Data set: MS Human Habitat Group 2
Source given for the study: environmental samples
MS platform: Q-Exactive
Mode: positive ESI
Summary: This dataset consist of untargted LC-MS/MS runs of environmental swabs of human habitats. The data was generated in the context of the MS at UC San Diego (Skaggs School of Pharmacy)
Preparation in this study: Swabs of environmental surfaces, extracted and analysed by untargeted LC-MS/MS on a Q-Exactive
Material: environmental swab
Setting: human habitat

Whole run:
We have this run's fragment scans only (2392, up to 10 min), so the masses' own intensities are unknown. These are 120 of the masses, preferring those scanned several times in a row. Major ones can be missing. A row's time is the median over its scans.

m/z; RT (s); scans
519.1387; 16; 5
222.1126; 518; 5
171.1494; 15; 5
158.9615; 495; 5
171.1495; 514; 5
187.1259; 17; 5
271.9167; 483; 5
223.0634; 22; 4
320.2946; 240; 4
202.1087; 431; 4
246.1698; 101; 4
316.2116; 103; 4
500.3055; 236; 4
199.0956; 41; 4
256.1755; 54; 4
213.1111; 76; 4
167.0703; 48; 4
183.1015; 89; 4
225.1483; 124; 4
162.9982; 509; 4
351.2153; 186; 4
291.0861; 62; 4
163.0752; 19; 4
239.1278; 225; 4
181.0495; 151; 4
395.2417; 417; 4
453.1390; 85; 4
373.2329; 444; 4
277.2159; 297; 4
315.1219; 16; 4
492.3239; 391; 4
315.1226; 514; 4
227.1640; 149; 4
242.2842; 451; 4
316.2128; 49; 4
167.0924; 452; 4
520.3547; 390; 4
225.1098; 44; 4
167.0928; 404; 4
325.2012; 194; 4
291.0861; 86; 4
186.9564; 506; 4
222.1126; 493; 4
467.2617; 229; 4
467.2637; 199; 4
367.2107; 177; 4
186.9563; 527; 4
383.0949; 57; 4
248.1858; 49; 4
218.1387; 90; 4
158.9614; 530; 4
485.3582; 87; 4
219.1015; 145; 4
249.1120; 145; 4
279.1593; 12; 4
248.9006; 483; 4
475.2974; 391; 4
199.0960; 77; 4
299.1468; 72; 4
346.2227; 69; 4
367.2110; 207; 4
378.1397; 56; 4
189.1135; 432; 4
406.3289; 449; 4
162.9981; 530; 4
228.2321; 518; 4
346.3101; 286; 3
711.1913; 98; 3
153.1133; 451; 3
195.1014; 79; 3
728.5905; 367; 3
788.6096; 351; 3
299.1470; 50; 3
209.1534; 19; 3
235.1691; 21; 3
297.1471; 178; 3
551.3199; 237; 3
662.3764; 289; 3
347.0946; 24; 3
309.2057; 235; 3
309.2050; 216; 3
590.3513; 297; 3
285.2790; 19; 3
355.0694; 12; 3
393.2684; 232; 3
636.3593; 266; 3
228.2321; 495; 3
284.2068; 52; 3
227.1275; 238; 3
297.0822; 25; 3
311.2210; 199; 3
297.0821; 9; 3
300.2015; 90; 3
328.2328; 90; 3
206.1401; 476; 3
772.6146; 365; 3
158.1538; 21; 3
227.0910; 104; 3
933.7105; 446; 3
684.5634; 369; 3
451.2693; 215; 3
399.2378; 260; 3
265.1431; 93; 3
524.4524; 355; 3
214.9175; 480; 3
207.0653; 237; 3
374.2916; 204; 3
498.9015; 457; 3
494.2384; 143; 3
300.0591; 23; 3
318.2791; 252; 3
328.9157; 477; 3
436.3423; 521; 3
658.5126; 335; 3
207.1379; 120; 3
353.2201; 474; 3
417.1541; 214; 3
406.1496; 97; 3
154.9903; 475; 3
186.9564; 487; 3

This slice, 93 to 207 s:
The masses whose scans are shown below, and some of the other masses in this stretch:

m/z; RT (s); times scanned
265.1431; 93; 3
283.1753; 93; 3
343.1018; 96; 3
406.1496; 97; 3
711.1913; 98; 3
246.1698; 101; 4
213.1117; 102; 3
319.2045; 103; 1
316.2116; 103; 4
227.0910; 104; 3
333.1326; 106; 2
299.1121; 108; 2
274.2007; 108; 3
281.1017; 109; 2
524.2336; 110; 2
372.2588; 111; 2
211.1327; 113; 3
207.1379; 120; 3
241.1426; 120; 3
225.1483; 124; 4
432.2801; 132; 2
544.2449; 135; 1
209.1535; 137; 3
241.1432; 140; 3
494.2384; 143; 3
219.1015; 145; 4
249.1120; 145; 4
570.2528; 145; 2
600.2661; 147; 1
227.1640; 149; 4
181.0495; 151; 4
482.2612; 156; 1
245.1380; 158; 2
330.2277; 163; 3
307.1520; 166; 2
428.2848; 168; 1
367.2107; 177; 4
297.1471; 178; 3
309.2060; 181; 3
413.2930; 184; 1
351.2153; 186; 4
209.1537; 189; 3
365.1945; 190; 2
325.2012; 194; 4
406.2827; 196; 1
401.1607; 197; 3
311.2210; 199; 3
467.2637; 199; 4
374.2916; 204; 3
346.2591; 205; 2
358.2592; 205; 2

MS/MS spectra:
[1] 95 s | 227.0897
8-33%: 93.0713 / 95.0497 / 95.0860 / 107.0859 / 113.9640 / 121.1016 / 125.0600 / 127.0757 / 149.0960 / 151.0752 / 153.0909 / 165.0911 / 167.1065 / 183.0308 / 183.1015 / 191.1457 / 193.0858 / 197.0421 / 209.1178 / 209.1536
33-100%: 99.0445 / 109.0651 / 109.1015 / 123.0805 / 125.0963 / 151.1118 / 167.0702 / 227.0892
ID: C9H16NaO5+; most likely C9H16O5 as [M+Na]+. No structure assigned. This ion alone may not settle the call. Estimated probability 0.86.
Assigned peaks:
m/z 227.0892 precursor
m/z 197.0421 C7H10NaO5+ loss of C2H6
m/z 167.0702 C9H11O3+
m/z 153.0909 C9H13O2+
m/z 151.0752 C9H11O2+
m/z 127.0757 C7H11O2+
m/z 125.0600 C7H9O2+
m/z 109.1015 C8H13+
m/z 109.0651 C7H9O+
m/z 107.0859 C8H11+
m/z 99.0445 C5H7O2+
m/z 95.0860 C7H11+
m/z 95.0497 C6H7O+

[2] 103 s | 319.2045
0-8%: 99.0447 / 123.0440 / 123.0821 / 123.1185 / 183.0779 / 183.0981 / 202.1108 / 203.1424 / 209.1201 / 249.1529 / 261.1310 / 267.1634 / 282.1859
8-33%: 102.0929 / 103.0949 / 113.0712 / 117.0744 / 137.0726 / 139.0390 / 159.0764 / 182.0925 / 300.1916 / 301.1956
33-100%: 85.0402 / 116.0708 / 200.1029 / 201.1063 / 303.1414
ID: Low-mass fragments fit 159.0764 C6H11N2O3+, 116.0708 C5H10NO2+, 113.0712 C5H9N2O+, 99.0447 C5H7O2+, 85.0402 C3H5N2O+.

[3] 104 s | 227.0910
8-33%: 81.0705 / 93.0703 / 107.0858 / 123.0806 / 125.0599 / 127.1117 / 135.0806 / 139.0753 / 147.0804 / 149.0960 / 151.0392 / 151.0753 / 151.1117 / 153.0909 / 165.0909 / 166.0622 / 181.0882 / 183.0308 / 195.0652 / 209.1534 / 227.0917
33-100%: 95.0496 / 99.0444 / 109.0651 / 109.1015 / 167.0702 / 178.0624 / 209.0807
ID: Composition C11H15O5+; not identified further. Estimated probability 0.99.
Assigned peaks:
m/z 227.0917 precursor
m/z 209.0807 C11H13O4+ loss of H2O
m/z 195.0652 C10H11O4+ loss of CH4O
m/z 178.0624 C10H10O3+•
m/z 167.0702 C9H11O3+ loss of C2H4O2
m/z 166.0622 C9H10O3+•
m/z 165.0909 C10H13O2+ loss of CH2O3
m/z 153.0909 C9H13O2+ loss of C2H2O3
m/z 151.0753 C9H11O2+ loss of C2H4O3
m/z 151.0392 C8H7O3+ loss of C3H8O2
m/z 149.0960 C10H13O+ loss of CH2O4
m/z 147.0804 C10H11O+ loss of CH4O4
m/z 139.0753 C8H11O2+ loss of C3H4O3
m/z 135.0806 C9H11O+ loss of C2H4O4
m/z 127.1117 C8H15O+ loss of C3O4
m/z 125.0599 C7H9O2+
m/z 109.1015 C8H13+
m/z 109.0651 C7H9O+
m/z 107.0858 C8H11+
m/z 99.0444 C5H7O2+
m/z 95.0496 C6H7O+
m/z 93.0703 C7H9+
m/z 81.0705 C6H9+

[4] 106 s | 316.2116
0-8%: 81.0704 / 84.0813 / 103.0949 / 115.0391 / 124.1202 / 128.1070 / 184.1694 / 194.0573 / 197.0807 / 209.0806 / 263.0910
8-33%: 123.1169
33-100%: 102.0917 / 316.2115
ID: C16H30NO5+; most likely C16H29NO5 as [M+H]+. No structure assigned. Estimated probability 0.91.
Assigned peaks:
m/z 316.2115 precursor
m/z 128.1070 C7H14NO+
m/z 123.1169 C9H15+
m/z 115.0391 C5H7O3+
m/z 102.0917 C5H12NO+
m/z 81.0704 C6H9+
Possible structures for C16H29NO5 [M+H]+ (probability):
COC(=O)CCC(=O)OCCN1C(C)(C)CC(O)CC1(C)C, p=11%
CC1(C)CC(OC(=O)CCCC(=O)O)CC(C)(C)N1CCO (in silico), p=3%
COC(=O)CCC(=O)OC1CC(C)(C)N(CCO)C(C)(C)C1 (in silico), p=3%
not listed, p=83%

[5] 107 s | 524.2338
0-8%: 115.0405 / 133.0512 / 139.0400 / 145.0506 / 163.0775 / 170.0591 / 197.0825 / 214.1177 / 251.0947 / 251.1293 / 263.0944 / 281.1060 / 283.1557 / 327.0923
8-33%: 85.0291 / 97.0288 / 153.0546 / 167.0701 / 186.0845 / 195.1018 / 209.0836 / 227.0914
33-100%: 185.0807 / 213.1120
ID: C22H38NO13+; most likely C22H34O13 as [M+NH4]+. No structure assigned. Estimated probability 0.98.
Assigned peaks:
m/z 227.0914 C11H15O5+
m/z 213.1120 C11H17O4+
m/z 209.0836 C14H11NO+•
m/z 195.1018 C11H15O3+
m/z 185.0807 C9H13O4+
m/z 167.0701 C9H11O3+
m/z 153.0546 C8H9O3+
m/z 97.0288 C5H5O2+
m/z 85.0291 C4H5O2+

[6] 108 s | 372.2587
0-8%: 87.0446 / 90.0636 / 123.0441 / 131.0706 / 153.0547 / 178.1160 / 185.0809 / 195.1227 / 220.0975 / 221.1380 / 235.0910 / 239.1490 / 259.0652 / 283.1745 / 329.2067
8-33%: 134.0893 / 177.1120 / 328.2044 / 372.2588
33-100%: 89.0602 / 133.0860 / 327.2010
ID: C16H38NO8+; most likely C16H34O8 as [M+NH4]+. No structure assigned. Estimated probability 0.87.
Assigned peaks:
m/z 372.2588 precursor
m/z 327.2010 C14H31O8+ loss of C2H7N
m/z 283.1745 C12H27O7+ loss of C4H11NO
m/z 239.1490 C10H23O6+
m/z 185.0809 C9H13O4+
m/z 177.1120 C8H17O4+
m/z 133.0860 C6H13O3+
m/z 89.0602 C4H9O2+

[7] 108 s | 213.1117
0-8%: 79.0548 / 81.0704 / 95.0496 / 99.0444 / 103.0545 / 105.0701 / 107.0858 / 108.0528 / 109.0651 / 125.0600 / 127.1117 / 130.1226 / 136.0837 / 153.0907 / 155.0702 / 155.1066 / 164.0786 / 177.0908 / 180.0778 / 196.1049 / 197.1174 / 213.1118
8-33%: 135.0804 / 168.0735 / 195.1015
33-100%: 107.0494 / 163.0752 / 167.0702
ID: Composition C11H17O4+; not identified further. Estimated probability 1.00. Likely class: Phenols.
Assigned peaks:
m/z 213.1118 precursor
m/z 195.1015 C11H15O3+ loss of H2O
m/z 167.0702 C9H11O3+ loss of C2H6O
m/z 163.0752 C10H11O2+
m/z 135.0804 C9H11O+ loss of C2H6O3
m/z 107.0494 C7H7O+
m/z 99.0444 C5H7O2+

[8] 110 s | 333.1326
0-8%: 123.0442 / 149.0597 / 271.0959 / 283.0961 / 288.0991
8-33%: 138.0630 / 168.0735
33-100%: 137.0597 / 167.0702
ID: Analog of Epiafzelechin Trimethyl Ether (COc1ccc(C2Oc3cc(OC)cc(OC)c3CC2O)cc1); mass difference +15.9949, +O. Likely C18H20O6, observed as [M+H]+. Reads as an extra oxygen (hydroxylated or oxidized form). The link is tentative.
Assigned peaks:
m/z 167.0702 C9H11O3+
m/z 137.0597 C8H9O2+
m/z 123.0442 C7H7O2+

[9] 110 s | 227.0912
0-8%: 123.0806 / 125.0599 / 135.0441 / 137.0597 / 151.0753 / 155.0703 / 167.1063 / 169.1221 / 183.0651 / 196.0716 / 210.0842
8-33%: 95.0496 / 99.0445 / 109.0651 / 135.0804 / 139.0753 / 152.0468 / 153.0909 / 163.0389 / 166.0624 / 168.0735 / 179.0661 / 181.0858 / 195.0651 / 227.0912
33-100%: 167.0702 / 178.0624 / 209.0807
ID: Composition C11H15O5+; not identified further. Estimated probability 1.00.
Assigned peaks:
m/z 227.0912 precursor
m/z 209.0807 C11H13O4+ loss of H2O
m/z 195.0651 C10H11O4+ loss of CH4O
m/z 183.0651 C9H11O4+ loss of C2H4O
m/z 181.0858 C10H13O3+ loss of CH2O2
m/z 178.0624 C10H10O3+•
m/z 167.0702 C9H11O3+ loss of C2H4O2
m/z 166.0624 C9H10O3+•
m/z 163.0389 C9H7O3+
m/z 155.0703 C8H11O3+ loss of C3H4O2
m/z 153.0909 C9H13O2+ loss of C2H2O3
m/z 151.0753 C9H11O2+ loss of C2H4O3
m/z 139.0753 C8H11O2+ loss of C3H4O3
m/z 137.0597 C8H9O2+ loss of C3H6O3
m/z 135.0804 C9H11O+ loss of C2H4O4
m/z 135.0441 C8H7O2+ loss of C3H8O3
m/z 125.0599 C7H9O2+
m/z 109.0651 C7H9O+
m/z 99.0445 C5H7O2+
m/z 95.0496 C6H7O+

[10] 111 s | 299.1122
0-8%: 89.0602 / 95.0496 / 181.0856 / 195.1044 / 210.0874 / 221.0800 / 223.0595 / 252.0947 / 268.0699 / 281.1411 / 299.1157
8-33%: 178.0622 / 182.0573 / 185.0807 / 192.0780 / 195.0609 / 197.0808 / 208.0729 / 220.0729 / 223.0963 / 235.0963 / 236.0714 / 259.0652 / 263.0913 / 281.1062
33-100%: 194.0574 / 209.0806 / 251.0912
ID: Composition C14H19O7+; not identified further. Estimated probability 0.98.
Assigned peaks:
m/z 299.1157 precursor
m/z 263.0913 C14H15O5+ loss of 2 H2O
m/z 251.0912 C13H15O5+ loss of CH4O2
m/z 235.0963 C13H15O4+ loss of CH2O2 + H2O
m/z 223.0963 C12H15O4+ loss of C2H4O3
m/z 223.0595 C11H11O5+ loss of C3H8O2
m/z 220.0729 C12H12O4+•
m/z 209.0806 C11H13O4+ loss of C3H6O3
m/z 208.0729 C11H12O4+•
m/z 197.0808 C10H13O4+
m/z 194.0574 C10H10O4+•
m/z 192.0780 C11H12O3+•
m/z 185.0807 C9H13O4+
m/z 182.0573 C9H10O4+•
m/z 181.0856 C10H13O3+
m/z 178.0622 C10H10O3+•
m/z 95.0496 C6H7O+
m/z 89.0602 C4H9O2+

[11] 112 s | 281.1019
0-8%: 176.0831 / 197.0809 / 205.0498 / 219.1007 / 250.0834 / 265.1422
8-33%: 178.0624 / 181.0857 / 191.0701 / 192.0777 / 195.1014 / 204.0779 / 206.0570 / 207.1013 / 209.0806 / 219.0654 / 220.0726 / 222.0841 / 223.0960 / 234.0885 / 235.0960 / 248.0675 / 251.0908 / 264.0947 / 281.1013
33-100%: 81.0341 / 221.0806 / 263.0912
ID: Composition C14H17O6+; not identified further. Estimated probability 0.99.
Assigned peaks:
m/z 281.1013 precursor
m/z 263.0912 C14H15O5+ loss of H2O
m/z 251.0908 C13H15O5+ loss of CH2O
m/z 235.0960 C13H15O4+ loss of CH2O2
m/z 234.0885 C13H14O4+•
m/z 223.0960 C12H15O4+ loss of C2H2O2
m/z 221.0806 C12H13O4+ loss of C2H4O2
m/z 220.0726 C12H12O4+•
m/z 219.0654 C12H11O4+ loss of C2H6O2
m/z 209.0806 C11H13O4+ loss of C3H4O2
m/z 207.1013 C12H15O3+ loss of C2H2O3
m/z 205.0498 C11H9O4+ loss of C3H8O2
m/z 204.0779 C12H12O3+•
m/z 197.0809 C10H13O4+ loss of C4H4O2
m/z 195.1014 C11H15O3+ loss of C3H2O3
m/z 192.0777 C11H12O3+•
m/z 191.0701 C11H11O3+ loss of C3H6O3
m/z 181.0857 C10H13O3+
m/z 81.0341 C5H5O+

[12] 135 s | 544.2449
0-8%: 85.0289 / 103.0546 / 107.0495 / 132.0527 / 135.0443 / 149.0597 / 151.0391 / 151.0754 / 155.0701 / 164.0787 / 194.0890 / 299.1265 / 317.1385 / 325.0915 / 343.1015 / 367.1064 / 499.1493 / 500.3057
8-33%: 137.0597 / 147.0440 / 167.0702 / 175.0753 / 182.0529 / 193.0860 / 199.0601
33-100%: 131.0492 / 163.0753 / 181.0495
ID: Ranked ion formulas (unconfirmed): C31H34N3O6+, score 0.08.

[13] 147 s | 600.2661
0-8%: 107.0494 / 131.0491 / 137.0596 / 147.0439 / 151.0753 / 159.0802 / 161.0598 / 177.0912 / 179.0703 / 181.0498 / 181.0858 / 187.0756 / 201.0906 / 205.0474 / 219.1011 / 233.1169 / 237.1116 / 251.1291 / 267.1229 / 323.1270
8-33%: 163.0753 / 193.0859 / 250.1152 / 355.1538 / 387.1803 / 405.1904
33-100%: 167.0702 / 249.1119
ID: [M+NH4]+ of C28H38O13; probably Lyoniresinol 9'-glucoside, COc1cc(C2c3c(cc(OC)c(O)c3OC)CC(CO)C2COC2OC(CO)C(O)C(O)C2O)cc(OC)c1O or a near isomer. Estimated probability 0.74. Likely class: Lignan glycosides.
Assigned peaks:
m/z 405.1904 C22H29O7+
m/z 387.1803 C22H27O6+
m/z 249.1119 C14H17O4+
m/z 233.1169 C14H17O3+
m/z 219.1011 C13H15O3+
m/z 193.0859 C11H13O3+
m/z 187.0756 C12H11O2+
m/z 181.0858 C10H13O3+
m/z 181.0498 C9H9O4+
m/z 179.0703 C10H11O3+
m/z 167.0702 C9H11O3+
m/z 163.0753 C10H11O2+
m/z 161.0598 C10H9O2+
Possible structures for C28H38O13 [M+NH4]+ (probability):
Lyoniresinol 9'-glucoside, COc1cc(C2c3c(cc(OC)c(O)c3OC)CC(CO)C2COC2OC(CO)C(O)C(O)C2O)cc(OC)c1O, p=36%
5,5'-Dimethoxylariciresinol 4-O-glucoside, COc1cc(CC2COC(c3cc(OC)c(OC4OC(CO)C(O)C(O)C4O)c(OC)c3)C2CO)cc(OC)c1O, p=4%
not listed, p=60%

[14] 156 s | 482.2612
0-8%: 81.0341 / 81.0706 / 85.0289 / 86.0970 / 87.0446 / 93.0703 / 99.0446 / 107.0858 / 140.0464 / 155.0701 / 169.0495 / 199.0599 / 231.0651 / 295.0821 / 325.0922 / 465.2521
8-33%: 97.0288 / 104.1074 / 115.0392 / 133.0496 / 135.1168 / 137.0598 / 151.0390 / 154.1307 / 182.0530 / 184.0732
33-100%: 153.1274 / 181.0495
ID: Low-mass fragments fit 153.1274 C10H17O+, 135.1168 C10H15+, 115.0392 C5H7O3+, 104.1074 C5H14NO+, 97.0288 C5H5O2+, 93.0703 C7H9+, 87.0446 C4H7O2+, 86.0970 C5H12N+, 85.0289 C4H5O2+. Possible markers: 104.1074 (choline).

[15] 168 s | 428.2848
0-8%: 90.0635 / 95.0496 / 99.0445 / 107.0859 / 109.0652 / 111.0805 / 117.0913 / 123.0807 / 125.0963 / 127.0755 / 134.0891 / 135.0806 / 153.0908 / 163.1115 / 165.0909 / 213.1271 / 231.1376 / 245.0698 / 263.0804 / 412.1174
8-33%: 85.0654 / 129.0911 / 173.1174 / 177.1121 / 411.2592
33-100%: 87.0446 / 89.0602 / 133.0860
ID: [M+NH4]+ of C19H38O9; best candidate, uncertain: C=CCOCCOCCOCCOCCOCCOCCOCCOCCO. Estimated probability 0.59.
Assigned peaks:
m/z 411.2592 C19H39O9+ loss of NH3
m/z 231.1376 C15H19O2+
m/z 213.1271 C15H17O+
m/z 177.1121 C8H17O4+
m/z 173.1174 C9H17O3+
m/z 165.0909 C10H13O2+
m/z 153.0908 C9H13O2+
m/z 133.0860 C6H13O3+
m/z 129.0911 C7H13O2+
m/z 127.0755 C7H11O2+
m/z 117.0913 C6H13O2+
m/z 109.0652 C7H9O+
m/z 107.0859 C8H11+
m/z 99.0445 C5H7O2+
m/z 95.0496 C6H7O+
m/z 89.0602 C4H9O2+
m/z 87.0446 C4H7O2+
m/z 85.0654 C5H9O+
Possible structures for C19H38O9 [M+NH4]+ (probability):
C=CCOCCOCCOCCOCCOCCOCCOCCOCCO, p=59%
C=C(C)OCCOCCOCCOCCOCCOCCOCCOCCO, p=5%
not listed, p=36%

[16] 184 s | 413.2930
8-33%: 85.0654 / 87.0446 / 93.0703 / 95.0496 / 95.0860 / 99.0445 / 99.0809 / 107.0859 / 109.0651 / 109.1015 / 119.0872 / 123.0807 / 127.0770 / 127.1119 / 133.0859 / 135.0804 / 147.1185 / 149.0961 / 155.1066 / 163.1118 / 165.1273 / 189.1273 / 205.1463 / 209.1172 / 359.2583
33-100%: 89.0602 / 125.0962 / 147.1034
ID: Low-mass fragments fit 165.1273 C11H17O+, 163.1118 C11H15O+, 155.1066 C9H15O2+, 149.0961 C10H13O+, 135.0804 C9H11O+, 133.0859 C6H13O3+, 127.1119 C8H15O+, 109.1015 C8H13+, 109.0651 C7H9O+, 107.0859 C8H11+, 99.0809 C6H11O+, 99.0445 C5H7O2+, 95.0860 C7H11+, 95.0496 C6H7O+, 93.0703 C7H9+, 89.0602 C4H9O2+, 87.0446 C4H7O2+, 85.0654 C5H9O+. Possible markers: 89.0602 (polyethylene glycol unit).

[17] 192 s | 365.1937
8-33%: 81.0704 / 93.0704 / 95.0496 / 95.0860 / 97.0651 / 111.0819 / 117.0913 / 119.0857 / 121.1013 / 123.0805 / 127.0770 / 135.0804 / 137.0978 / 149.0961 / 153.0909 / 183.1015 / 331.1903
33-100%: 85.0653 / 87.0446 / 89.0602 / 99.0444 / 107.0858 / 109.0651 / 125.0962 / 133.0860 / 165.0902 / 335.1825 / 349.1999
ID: Best ion formula, uncertain: C18H30NaO6+. The call may need more than this one scan. Estimated probability 0.64.
Assigned peaks:
m/z 335.1825 C17H28NaO5+ loss of CH2O
m/z 183.1015 C10H15O3+
m/z 165.0902 C10H13O2+
m/z 153.0909 C9H13O2+
m/z 149.0961 C10H13O+
m/z 135.0804 C9H11O+
m/z 133.0860 C6H13O3+
m/z 121.1013 C9H13+
m/z 119.0857 C9H11+
m/z 117.0913 C6H13O2+
m/z 109.0651 C7H9O+
m/z 107.0858 C8H11+
m/z 99.0444 C5H7O2+
m/z 97.0651 C6H9O+
m/z 95.0860 C7H11+
m/z 95.0496 C6H7O+
m/z 93.0704 C7H9+
m/z 89.0602 C4H9O2+
m/z 87.0446 C4H7O2+
m/z 85.0653 C5H9O+
m/z 81.0704 C6H9+

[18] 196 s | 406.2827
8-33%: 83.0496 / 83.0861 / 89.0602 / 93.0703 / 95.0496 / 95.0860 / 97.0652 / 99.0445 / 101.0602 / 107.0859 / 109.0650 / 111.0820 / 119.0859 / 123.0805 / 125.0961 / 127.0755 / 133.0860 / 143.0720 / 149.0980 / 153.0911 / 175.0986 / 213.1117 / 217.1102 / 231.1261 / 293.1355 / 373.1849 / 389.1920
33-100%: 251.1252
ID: Low-mass fragments fit 133.0860 C6H13O3+, 127.0755 C7H11O2+, 119.0859 C9H11+, 109.0650 C7H9O+, 107.0859 C8H11+, 101.0602 C5H9O2+, 99.0445 C5H7O2+, 97.0652 C6H9O+, 95.0860 C7H11+, 95.0496 C6H7O+, 93.0703 C7H9+, 89.0602 C4H9O2+, 83.0861 C6H11+, 83.0496 C5H7O+. Possible markers: 133.0860 (polyethylene glycol unit), 89.0602 (polyethylene glycol unit).

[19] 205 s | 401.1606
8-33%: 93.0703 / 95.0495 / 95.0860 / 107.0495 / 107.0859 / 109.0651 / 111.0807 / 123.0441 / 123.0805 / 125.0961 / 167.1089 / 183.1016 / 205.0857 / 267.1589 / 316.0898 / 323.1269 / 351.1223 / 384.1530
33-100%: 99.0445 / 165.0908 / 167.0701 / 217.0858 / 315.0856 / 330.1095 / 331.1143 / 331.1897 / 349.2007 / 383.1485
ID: Best ion formula, uncertain: C22H25O7+. Estimated probability 0.57.
Assigned peaks:
m/z 383.1485 C22H23O6+ loss of H2O
m/z 351.1223 C21H19O5+
m/z 330.1095 C18H18O6+•
m/z 323.1269 C20H19O4+ loss of C2H6O3
m/z 315.0856 C17H15O6+ loss of C5H10O
m/z 217.0858 C13H13O3+
m/z 205.0857 C12H13O3+
m/z 183.1016 C10H15O3+
m/z 167.0701 C9H11O3+
m/z 165.0908 C10H13O2+
m/z 123.0441 C7H7O2+
m/z 111.0807 C7H11O+
m/z 109.0651 C7H9O+
m/z 107.0859 C8H11+
m/z 107.0495 C7H7O+
m/z 99.0445 C5H7O2+
m/z 95.0860 C7H11+
m/z 95.0495 C6H7O+
m/z 93.0703 C7H9+

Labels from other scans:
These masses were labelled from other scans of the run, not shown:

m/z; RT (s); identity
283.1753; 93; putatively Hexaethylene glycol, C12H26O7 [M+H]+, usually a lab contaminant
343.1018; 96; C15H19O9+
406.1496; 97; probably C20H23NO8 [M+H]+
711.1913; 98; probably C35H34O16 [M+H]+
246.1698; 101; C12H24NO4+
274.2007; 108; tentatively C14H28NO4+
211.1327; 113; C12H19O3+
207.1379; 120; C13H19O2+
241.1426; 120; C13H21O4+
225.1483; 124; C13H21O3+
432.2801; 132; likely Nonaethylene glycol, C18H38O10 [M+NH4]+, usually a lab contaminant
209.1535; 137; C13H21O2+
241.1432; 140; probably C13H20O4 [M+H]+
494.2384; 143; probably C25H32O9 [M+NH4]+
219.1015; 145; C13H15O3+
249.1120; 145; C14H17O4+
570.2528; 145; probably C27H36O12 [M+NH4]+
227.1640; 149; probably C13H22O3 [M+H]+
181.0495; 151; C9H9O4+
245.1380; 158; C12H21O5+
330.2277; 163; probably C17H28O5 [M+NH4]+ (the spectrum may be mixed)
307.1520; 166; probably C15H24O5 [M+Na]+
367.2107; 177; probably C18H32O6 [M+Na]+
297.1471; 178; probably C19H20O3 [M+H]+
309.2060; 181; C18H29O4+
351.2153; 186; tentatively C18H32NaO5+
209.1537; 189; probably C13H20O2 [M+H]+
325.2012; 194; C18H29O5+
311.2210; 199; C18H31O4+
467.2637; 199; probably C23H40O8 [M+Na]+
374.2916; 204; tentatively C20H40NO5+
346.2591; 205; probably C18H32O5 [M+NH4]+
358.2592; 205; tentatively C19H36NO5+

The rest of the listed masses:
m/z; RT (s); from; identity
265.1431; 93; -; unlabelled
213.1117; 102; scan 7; C11H17O4+
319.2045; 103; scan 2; unlabelled
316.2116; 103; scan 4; probably C16H29NO5 [M+H]+
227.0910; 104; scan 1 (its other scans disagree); probably C9H16O5 [M+Na]+
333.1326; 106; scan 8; probably C18H20O6 [M+H]+
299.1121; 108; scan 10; C14H19O7+
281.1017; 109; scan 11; C14H17O6+
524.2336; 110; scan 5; probably C22H34O13 [M+NH4]+
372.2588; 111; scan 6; probably C16H34O8 [M+NH4]+, in a PEG-type series, so probably a contaminant
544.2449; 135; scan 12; unlabelled
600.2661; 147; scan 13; likely Lyoniresinol 9'-glucoside or an isomer, C28H38O13 [M+NH4]+
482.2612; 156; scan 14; unlabelled
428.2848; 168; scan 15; tentatively C=CCOCCOCCOCCOCCOCCOCCOCCOCCO, C19H38O9 [M+NH4]+, usually a lab contaminant
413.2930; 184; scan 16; unlabelled
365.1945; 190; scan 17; tentatively C18H30NaO6+
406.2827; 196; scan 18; unlabelled
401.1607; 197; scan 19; tentatively C22H25O7+